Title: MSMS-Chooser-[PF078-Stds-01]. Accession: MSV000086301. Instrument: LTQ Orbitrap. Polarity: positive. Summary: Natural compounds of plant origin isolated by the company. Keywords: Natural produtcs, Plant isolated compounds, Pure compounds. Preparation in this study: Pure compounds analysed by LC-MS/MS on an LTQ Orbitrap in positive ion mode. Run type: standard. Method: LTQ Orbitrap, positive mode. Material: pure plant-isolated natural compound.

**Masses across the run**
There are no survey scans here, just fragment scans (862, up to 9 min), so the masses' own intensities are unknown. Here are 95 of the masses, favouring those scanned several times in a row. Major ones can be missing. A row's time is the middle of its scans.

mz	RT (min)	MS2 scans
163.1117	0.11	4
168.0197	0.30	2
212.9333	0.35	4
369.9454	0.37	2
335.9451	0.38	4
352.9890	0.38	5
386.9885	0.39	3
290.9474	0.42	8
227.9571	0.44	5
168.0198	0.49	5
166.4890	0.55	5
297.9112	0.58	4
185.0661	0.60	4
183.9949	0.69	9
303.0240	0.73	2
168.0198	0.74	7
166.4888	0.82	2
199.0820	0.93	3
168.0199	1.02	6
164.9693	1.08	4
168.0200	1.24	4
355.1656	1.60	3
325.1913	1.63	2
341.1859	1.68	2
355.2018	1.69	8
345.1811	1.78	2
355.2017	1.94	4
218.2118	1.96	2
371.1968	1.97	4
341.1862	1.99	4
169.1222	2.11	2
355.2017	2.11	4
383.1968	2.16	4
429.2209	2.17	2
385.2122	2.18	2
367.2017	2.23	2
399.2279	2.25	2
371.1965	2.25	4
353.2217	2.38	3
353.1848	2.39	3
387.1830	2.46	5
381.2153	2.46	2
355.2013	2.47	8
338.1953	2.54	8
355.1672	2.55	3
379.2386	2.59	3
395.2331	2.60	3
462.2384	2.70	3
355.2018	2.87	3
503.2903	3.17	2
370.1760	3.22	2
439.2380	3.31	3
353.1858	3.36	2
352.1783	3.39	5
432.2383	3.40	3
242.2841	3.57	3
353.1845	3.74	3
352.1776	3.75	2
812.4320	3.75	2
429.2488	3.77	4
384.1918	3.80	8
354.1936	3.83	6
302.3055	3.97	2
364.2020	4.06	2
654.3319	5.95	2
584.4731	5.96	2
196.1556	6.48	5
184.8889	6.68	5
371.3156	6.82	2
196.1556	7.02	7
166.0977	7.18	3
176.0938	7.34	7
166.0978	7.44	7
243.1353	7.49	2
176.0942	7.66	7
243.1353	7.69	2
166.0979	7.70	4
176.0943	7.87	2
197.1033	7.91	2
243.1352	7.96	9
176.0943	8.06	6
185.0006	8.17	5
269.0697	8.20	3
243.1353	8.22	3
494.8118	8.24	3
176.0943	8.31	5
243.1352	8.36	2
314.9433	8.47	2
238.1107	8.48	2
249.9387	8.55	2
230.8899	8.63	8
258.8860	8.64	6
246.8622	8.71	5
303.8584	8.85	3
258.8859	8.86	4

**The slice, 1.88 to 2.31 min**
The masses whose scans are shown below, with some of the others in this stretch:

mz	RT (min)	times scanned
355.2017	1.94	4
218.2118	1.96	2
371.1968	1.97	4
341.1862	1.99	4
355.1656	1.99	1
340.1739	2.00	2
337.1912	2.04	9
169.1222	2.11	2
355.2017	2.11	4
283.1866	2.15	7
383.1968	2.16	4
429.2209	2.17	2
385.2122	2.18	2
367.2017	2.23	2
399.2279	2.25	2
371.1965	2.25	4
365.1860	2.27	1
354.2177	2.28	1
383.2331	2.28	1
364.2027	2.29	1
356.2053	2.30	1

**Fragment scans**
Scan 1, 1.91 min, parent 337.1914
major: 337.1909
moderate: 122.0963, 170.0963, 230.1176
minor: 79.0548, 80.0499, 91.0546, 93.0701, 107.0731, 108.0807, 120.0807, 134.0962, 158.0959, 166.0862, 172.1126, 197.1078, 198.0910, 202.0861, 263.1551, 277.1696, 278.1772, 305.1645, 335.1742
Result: Tentative composition C21H25N2O2+.
Assigned peaks:
93.0701 = C7H9+
122.0963 = C8H12N+
134.0962 = C9H12N+
170.0963 = C12H12N+
198.0910 = C13H12NO+
202.0861 = C12H12NO2+
230.1176 = C14H16NO2+
277.1696 = C19H21N2+ (C2H4O2 lost)
337.1909 = C21H25N2O2+ precursor

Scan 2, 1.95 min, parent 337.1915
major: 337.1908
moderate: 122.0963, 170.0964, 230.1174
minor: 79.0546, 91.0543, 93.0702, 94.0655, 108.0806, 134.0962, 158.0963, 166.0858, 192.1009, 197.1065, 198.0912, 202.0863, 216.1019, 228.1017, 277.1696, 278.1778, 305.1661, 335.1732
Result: Tentative composition C21H25N2O2+.
Assigned peaks:
93.0702 = C7H9+
122.0963 = C8H12N+
134.0962 = C9H12N+
158.0963 = C11H12N+
170.0964 = C12H12N+
198.0912 = C13H12NO+
202.0863 = C12H12NO2+
230.1174 = C14H16NO2+
277.1696 = C19H21N2+ (C2H4O2 lost)
337.1908 = C21H25N2O2+ precursor

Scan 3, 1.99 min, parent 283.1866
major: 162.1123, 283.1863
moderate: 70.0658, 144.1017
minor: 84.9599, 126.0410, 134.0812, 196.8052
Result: [M+H]+ of C11H26N2O6, probably Bis-tris propane, OCC(CO)(CO)NCCCNC(CO)(CO)CO. Class: Organonitrogen compounds.
Assigned peaks:
70.0658 = C4H8N+
134.0812 = C5H12NO3+ (*CNC(CO)(CO)CO)
144.1017 = C7H14NO2+
162.1123 = C7H16NO3+ (*CCCNC(CO)(CO)CO)
283.1863 = C11H27N2O6+ precursor
Chance of each structure for C11H26N2O6 [M+H]+:
72% Bis-tris propane, OCC(CO)(CO)NCCCNC(CO)(CO)CO
28% none of these

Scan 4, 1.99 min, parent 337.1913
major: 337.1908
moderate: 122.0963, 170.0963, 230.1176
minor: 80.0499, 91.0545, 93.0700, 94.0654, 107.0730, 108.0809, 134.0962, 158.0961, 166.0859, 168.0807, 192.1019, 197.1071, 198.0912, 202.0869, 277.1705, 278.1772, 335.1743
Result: Tentative composition C21H25N2O2+.
Assigned peaks:
93.0700 = C7H9+
122.0963 = C8H12N+
134.0962 = C9H12N+
170.0963 = C12H12N+
198.0912 = C13H12NO+
202.0869 = C12H12NO2+
230.1176 = C14H16NO2+
277.1705 = C19H21N2+ (C2H4O2 lost)
337.1908 = C21H25N2O2+ precursor

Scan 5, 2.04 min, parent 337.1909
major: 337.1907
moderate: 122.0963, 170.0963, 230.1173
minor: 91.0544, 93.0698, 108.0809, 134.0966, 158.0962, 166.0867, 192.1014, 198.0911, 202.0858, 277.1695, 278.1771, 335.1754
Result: Tentative composition C21H25N2O2+.
Assigned peaks:
122.0963 = C8H12N+
134.0966 = C9H12N+
158.0962 = C11H12N+
170.0963 = C12H12N+
202.0858 = C12H12NO2+
230.1173 = C14H16NO2+
277.1695 = C19H21N2+ (C2H4O2 lost)
337.1907 = C21H25N2O2+ precursor

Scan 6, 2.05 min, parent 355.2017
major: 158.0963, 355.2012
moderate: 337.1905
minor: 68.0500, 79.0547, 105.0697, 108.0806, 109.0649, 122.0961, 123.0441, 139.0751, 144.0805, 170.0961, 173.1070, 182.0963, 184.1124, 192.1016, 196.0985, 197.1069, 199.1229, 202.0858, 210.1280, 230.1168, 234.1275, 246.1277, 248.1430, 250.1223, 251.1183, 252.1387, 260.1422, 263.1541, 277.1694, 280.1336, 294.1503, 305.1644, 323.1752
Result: Composition C21H27N2O3+; not identified further.
Assigned peaks:
79.0547 = C6H7+
108.0806 = C7H10N+
122.0961 = C8H12N+
123.0441 = C7H7O2+
139.0751 = C8H11O2+
144.0805 = C10H10N+
158.0963 = C11H12N+
170.0961 = C12H12N+
182.0963 = C13H12N+
197.1069 = C13H13N2+
199.1229 = C13H15N2+
202.0858 = C12H12NO2+
230.1168 = C14H16NO2+
234.1275 = C17H16N+
246.1277 = C18H16N+
248.1430 = C18H18N+
277.1694 = C19H21N2+ (C2H6O3 lost)
280.1336 = C18H18NO2+ (C3H9NO lost)
305.1644 = C20H21N2O+
323.1752 = C20H23N2O2+ (CH4O lost)
337.1905 = C21H25N2O2+ (H2O lost)
355.2012 = C21H27N2O3+ precursor

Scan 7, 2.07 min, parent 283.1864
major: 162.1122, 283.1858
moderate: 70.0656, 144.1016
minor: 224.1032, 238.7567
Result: [M+H]+ of C11H26N2O6, probably Bis-tris propane, OCC(CO)(CO)NCCCNC(CO)(CO)CO.
Assigned peaks:
70.0656 = C4H8N+
144.1016 = C7H14NO2+
162.1122 = C7H16NO3+ (*CCCNC(CO)(CO)CO)
283.1858 = C11H27N2O6+ precursor
Chance of each structure for C11H26N2O6 [M+H]+:
72% Bis-tris propane, OCC(CO)(CO)NCCCNC(CO)(CO)CO
28% none of these

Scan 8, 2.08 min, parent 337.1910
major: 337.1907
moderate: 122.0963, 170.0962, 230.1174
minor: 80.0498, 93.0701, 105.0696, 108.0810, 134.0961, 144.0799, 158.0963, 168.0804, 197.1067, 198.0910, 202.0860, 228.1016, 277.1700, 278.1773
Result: Tentative composition C21H25N2O2+.
Assigned peaks:
93.0701 = C7H9+
122.0963 = C8H12N+
134.0961 = C9H12N+
158.0963 = C11H12N+
170.0962 = C12H12N+
198.0910 = C13H12NO+
202.0860 = C12H12NO2+
230.1174 = C14H16NO2+
277.1700 = C19H21N2+ (C2H4O2 lost)
337.1907 = C21H25N2O2+ precursor

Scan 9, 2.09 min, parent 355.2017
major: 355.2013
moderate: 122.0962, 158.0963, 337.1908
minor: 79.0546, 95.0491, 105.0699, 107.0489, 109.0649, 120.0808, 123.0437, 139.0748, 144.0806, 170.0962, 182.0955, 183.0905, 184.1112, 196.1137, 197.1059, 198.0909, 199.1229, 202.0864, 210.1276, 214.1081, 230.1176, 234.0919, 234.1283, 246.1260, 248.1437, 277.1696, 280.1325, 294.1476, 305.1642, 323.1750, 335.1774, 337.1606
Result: Composition C21H27N2O3+; not identified further.
Assigned peaks:
79.0546 = C6H7+
122.0962 = C8H12N+
123.0437 = C7H7O2+
139.0748 = C8H11O2+
144.0806 = C10H10N+
158.0963 = C11H12N+
170.0962 = C12H12N+
182.0955 = C13H12N+
184.1112 = C13H14N+
198.0909 = C13H12NO+
199.1229 = C13H15N2+
202.0864 = C12H12NO2+
230.1176 = C14H16NO2+
277.1696 = C19H21N2+ (C2H6O3 lost)
294.1476 = C19H20NO2+ (C2H7NO lost)
323.1750 = C20H23N2O2+ (CH4O lost)
337.1908 = C21H25N2O2+ (H2O lost)
355.2013 = C21H27N2O3+ precursor

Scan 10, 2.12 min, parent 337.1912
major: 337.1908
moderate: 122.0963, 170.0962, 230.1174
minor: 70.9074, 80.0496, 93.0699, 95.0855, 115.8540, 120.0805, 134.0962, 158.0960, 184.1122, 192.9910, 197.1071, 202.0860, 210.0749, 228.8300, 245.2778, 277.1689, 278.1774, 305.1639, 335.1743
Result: Tentative composition C21H25N2O2+.
Assigned peaks:
93.0699 = C7H9+
122.0963 = C8H12N+
134.0962 = C9H12N+
158.0960 = C11H12N+
170.0962 = C12H12N+
202.0860 = C12H12NO2+
230.1174 = C14H16NO2+
277.1689 = C19H21N2+ (C2H4O2 lost)
337.1908 = C21H25N2O2+ precursor

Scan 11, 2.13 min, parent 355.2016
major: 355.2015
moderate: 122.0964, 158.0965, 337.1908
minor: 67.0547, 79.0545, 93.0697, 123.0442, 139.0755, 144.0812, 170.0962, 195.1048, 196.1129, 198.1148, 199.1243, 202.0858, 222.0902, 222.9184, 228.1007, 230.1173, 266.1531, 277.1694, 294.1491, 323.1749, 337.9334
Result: Composition C21H27N2O3+; not identified further.
Assigned peaks:
79.0545 = C6H7+
122.0964 = C8H12N+
123.0442 = C7H7O2+
139.0755 = C8H11O2+
158.0965 = C11H12N+
170.0962 = C12H12N+
202.0858 = C12H12NO2+
230.1173 = C14H16NO2+
277.1694 = C19H21N2+ (C2H6O3 lost)
294.1491 = C19H20NO2+ (C2H7NO lost)
323.1749 = C20H23N2O2+ (CH4O lost)
337.1908 = C21H25N2O2+ (H2O lost)
355.2015 = C21H27N2O3+ precursor

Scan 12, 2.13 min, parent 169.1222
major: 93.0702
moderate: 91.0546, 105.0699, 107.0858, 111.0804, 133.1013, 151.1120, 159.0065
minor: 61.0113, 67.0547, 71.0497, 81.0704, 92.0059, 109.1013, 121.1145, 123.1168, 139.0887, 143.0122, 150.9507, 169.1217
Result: Likely formula C10H16O2 ([M+H]+, ion C10H17O2+).
Assigned peaks:
71.0497 = C4H7O+ (C6H10O lost)
81.0704 = C6H9+ (C4H8O2 lost)
91.0546 = C7H7+
93.0702 = C7H9+ (C3H8O2 lost)
105.0699 = C8H9+
107.0858 = C8H11+ (C2H6O2 lost)
111.0804 = C7H11O+ (C3H6O lost)
123.1168 = C9H15+ (CH2O2 lost)
133.1013 = C10H13+ (2 H2O lost)
151.1120 = C10H15O+ (H2O lost)
169.1217 = C10H17O2+ precursor

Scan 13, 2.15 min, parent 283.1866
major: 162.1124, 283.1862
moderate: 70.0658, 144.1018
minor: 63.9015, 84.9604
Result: [M+H]+ of C11H26N2O6, probably Bis-tris propane, OCC(CO)(CO)NCCCNC(CO)(CO)CO.
Assigned peaks:
70.0658 = C4H8N+
144.1018 = C7H14NO2+
162.1124 = C7H16NO3+ (*CCCNC(CO)(CO)CO)
283.1862 = C11H27N2O6+ precursor
Chance of each structure for C11H26N2O6 [M+H]+:
73% Bis-tris propane, OCC(CO)(CO)NCCCNC(CO)(CO)CO
27% none of these

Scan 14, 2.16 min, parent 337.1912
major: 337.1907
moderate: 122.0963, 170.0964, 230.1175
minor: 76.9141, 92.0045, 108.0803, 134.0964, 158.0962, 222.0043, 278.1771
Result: Tentative composition C21H25N2O2+.
Assigned peaks:
108.0803 = C7H10N+
122.0963 = C8H12N+
134.0964 = C9H12N+
158.0962 = C11H12N+
170.0964 = C12H12N+
230.1175 = C14H16NO2+
337.1907 = C21H25N2O2+ precursor

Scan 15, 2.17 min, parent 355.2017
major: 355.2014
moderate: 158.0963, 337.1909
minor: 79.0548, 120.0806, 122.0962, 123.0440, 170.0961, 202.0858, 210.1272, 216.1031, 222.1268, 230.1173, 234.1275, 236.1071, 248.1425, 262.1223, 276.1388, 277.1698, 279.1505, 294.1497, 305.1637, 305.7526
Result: Composition C21H27N2O3+; not identified further.
Assigned peaks:
79.0548 = C6H7+
120.0806 = C8H10N+
122.0962 = C8H12N+
123.0440 = C7H7O2+
158.0963 = C11H12N+
170.0961 = C12H12N+
202.0858 = C12H12NO2+
210.1272 = C15H16N+
216.1031 = C13H14NO2+
222.1268 = C16H16N+
230.1173 = C14H16NO2+
234.1275 = C17H16N+
236.1071 = C16H14NO+
248.1425 = C18H18N+
262.1223 = C18H16NO+
276.1388 = C19H18NO+
277.1698 = C19H21N2+ (C2H6O3 lost)
279.1505 = C18H19N2O+ (C3H8O2 lost)
294.1497 = C19H20NO2+ (C2H7NO lost)
305.1637 = C20H21N2O+
337.1909 = C21H25N2O2+ (H2O lost)
355.2014 = C21H27N2O3+ precursor

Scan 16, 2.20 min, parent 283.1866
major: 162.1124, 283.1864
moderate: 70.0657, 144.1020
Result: [M+H]+ of C11H26N2O6, probably Bis-tris propane, OCC(CO)(CO)NCCCNC(CO)(CO)CO. Class: Organonitrogen compounds.
Assigned peaks:
70.0657 = C4H8N+
144.1020 = C7H14NO2+
162.1124 = C7H16NO3+ (*CCCNC(CO)(CO)CO)
283.1864 = C11H27N2O6+ precursor
Chance of each structure for C11H26N2O6 [M+H]+:
73% Bis-tris propane, OCC(CO)(CO)NCCCNC(CO)(CO)CO
27% none of these

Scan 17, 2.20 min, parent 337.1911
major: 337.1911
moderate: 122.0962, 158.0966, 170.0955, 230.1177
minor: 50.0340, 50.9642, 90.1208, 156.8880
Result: Composition C21H25N2O2+; not identified further.
Assigned peaks:
122.0962 = C8H12N+
158.0966 = C11H12N+
170.0955 = C12H12N+
230.1177 = C14H16NO2+
337.1911 = C21H25N2O2+ precursor

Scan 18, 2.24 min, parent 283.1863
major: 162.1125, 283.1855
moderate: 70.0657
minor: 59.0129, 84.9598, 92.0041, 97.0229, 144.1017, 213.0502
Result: [M+H]+ of C11H26N2O6, probably Bis-tris propane, OCC(CO)(CO)NCCCNC(CO)(CO)CO. Class: Organonitrogen compounds.
Assigned peaks:
59.0129 = C2H3O2+
70.0657 = C4H8N+
144.1017 = C7H14NO2+
162.1125 = C7H16NO3+ (*CCCNC(CO)(CO)CO)
283.1855 = C11H27N2O6+ precursor
Chance of each structure for C11H26N2O6 [M+H]+:
72% Bis-tris propane, OCC(CO)(CO)NCCCNC(CO)(CO)CO
28% none of these

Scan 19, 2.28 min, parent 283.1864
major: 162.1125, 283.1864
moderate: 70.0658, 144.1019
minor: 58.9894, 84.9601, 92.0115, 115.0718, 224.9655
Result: [M+H]+ of C11H26N2O6, probably Bis-tris propane, OCC(CO)(CO)NCCCNC(CO)(CO)CO. Class: Organonitrogen compounds.
Assigned peaks:
70.0658 = C4H8N+
144.1019 = C7H14NO2+
162.1125 = C7H16NO3+ (*CCCNC(CO)(CO)CO)
283.1864 = C11H27N2O6+ precursor
Chance of each structure for C11H26N2O6 [M+H]+:
72% Bis-tris propane, OCC(CO)(CO)NCCCNC(CO)(CO)CO
28% none of these

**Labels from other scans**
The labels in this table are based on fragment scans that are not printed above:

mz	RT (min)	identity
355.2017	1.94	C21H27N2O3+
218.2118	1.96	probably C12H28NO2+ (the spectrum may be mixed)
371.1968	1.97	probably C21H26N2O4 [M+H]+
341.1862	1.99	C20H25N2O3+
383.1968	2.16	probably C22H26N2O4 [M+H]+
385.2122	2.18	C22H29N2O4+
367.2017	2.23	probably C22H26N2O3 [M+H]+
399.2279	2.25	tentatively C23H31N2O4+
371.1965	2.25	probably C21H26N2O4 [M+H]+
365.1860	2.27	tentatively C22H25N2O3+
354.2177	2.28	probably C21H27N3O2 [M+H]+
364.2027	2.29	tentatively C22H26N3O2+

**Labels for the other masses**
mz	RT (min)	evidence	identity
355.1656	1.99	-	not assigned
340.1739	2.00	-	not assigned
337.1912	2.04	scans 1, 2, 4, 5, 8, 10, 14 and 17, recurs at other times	tentatively C21H25N2O2+ (perhaps background, or a peak's tail)
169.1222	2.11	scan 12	probably C10H16O2 [M+H]+
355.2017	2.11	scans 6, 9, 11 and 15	C21H27N2O3+
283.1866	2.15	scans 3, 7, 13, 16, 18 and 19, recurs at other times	likely Bis-tris propane, C11H26N2O6 [M+H]+, usually a lab contaminant (perhaps background, or a peak's tail)
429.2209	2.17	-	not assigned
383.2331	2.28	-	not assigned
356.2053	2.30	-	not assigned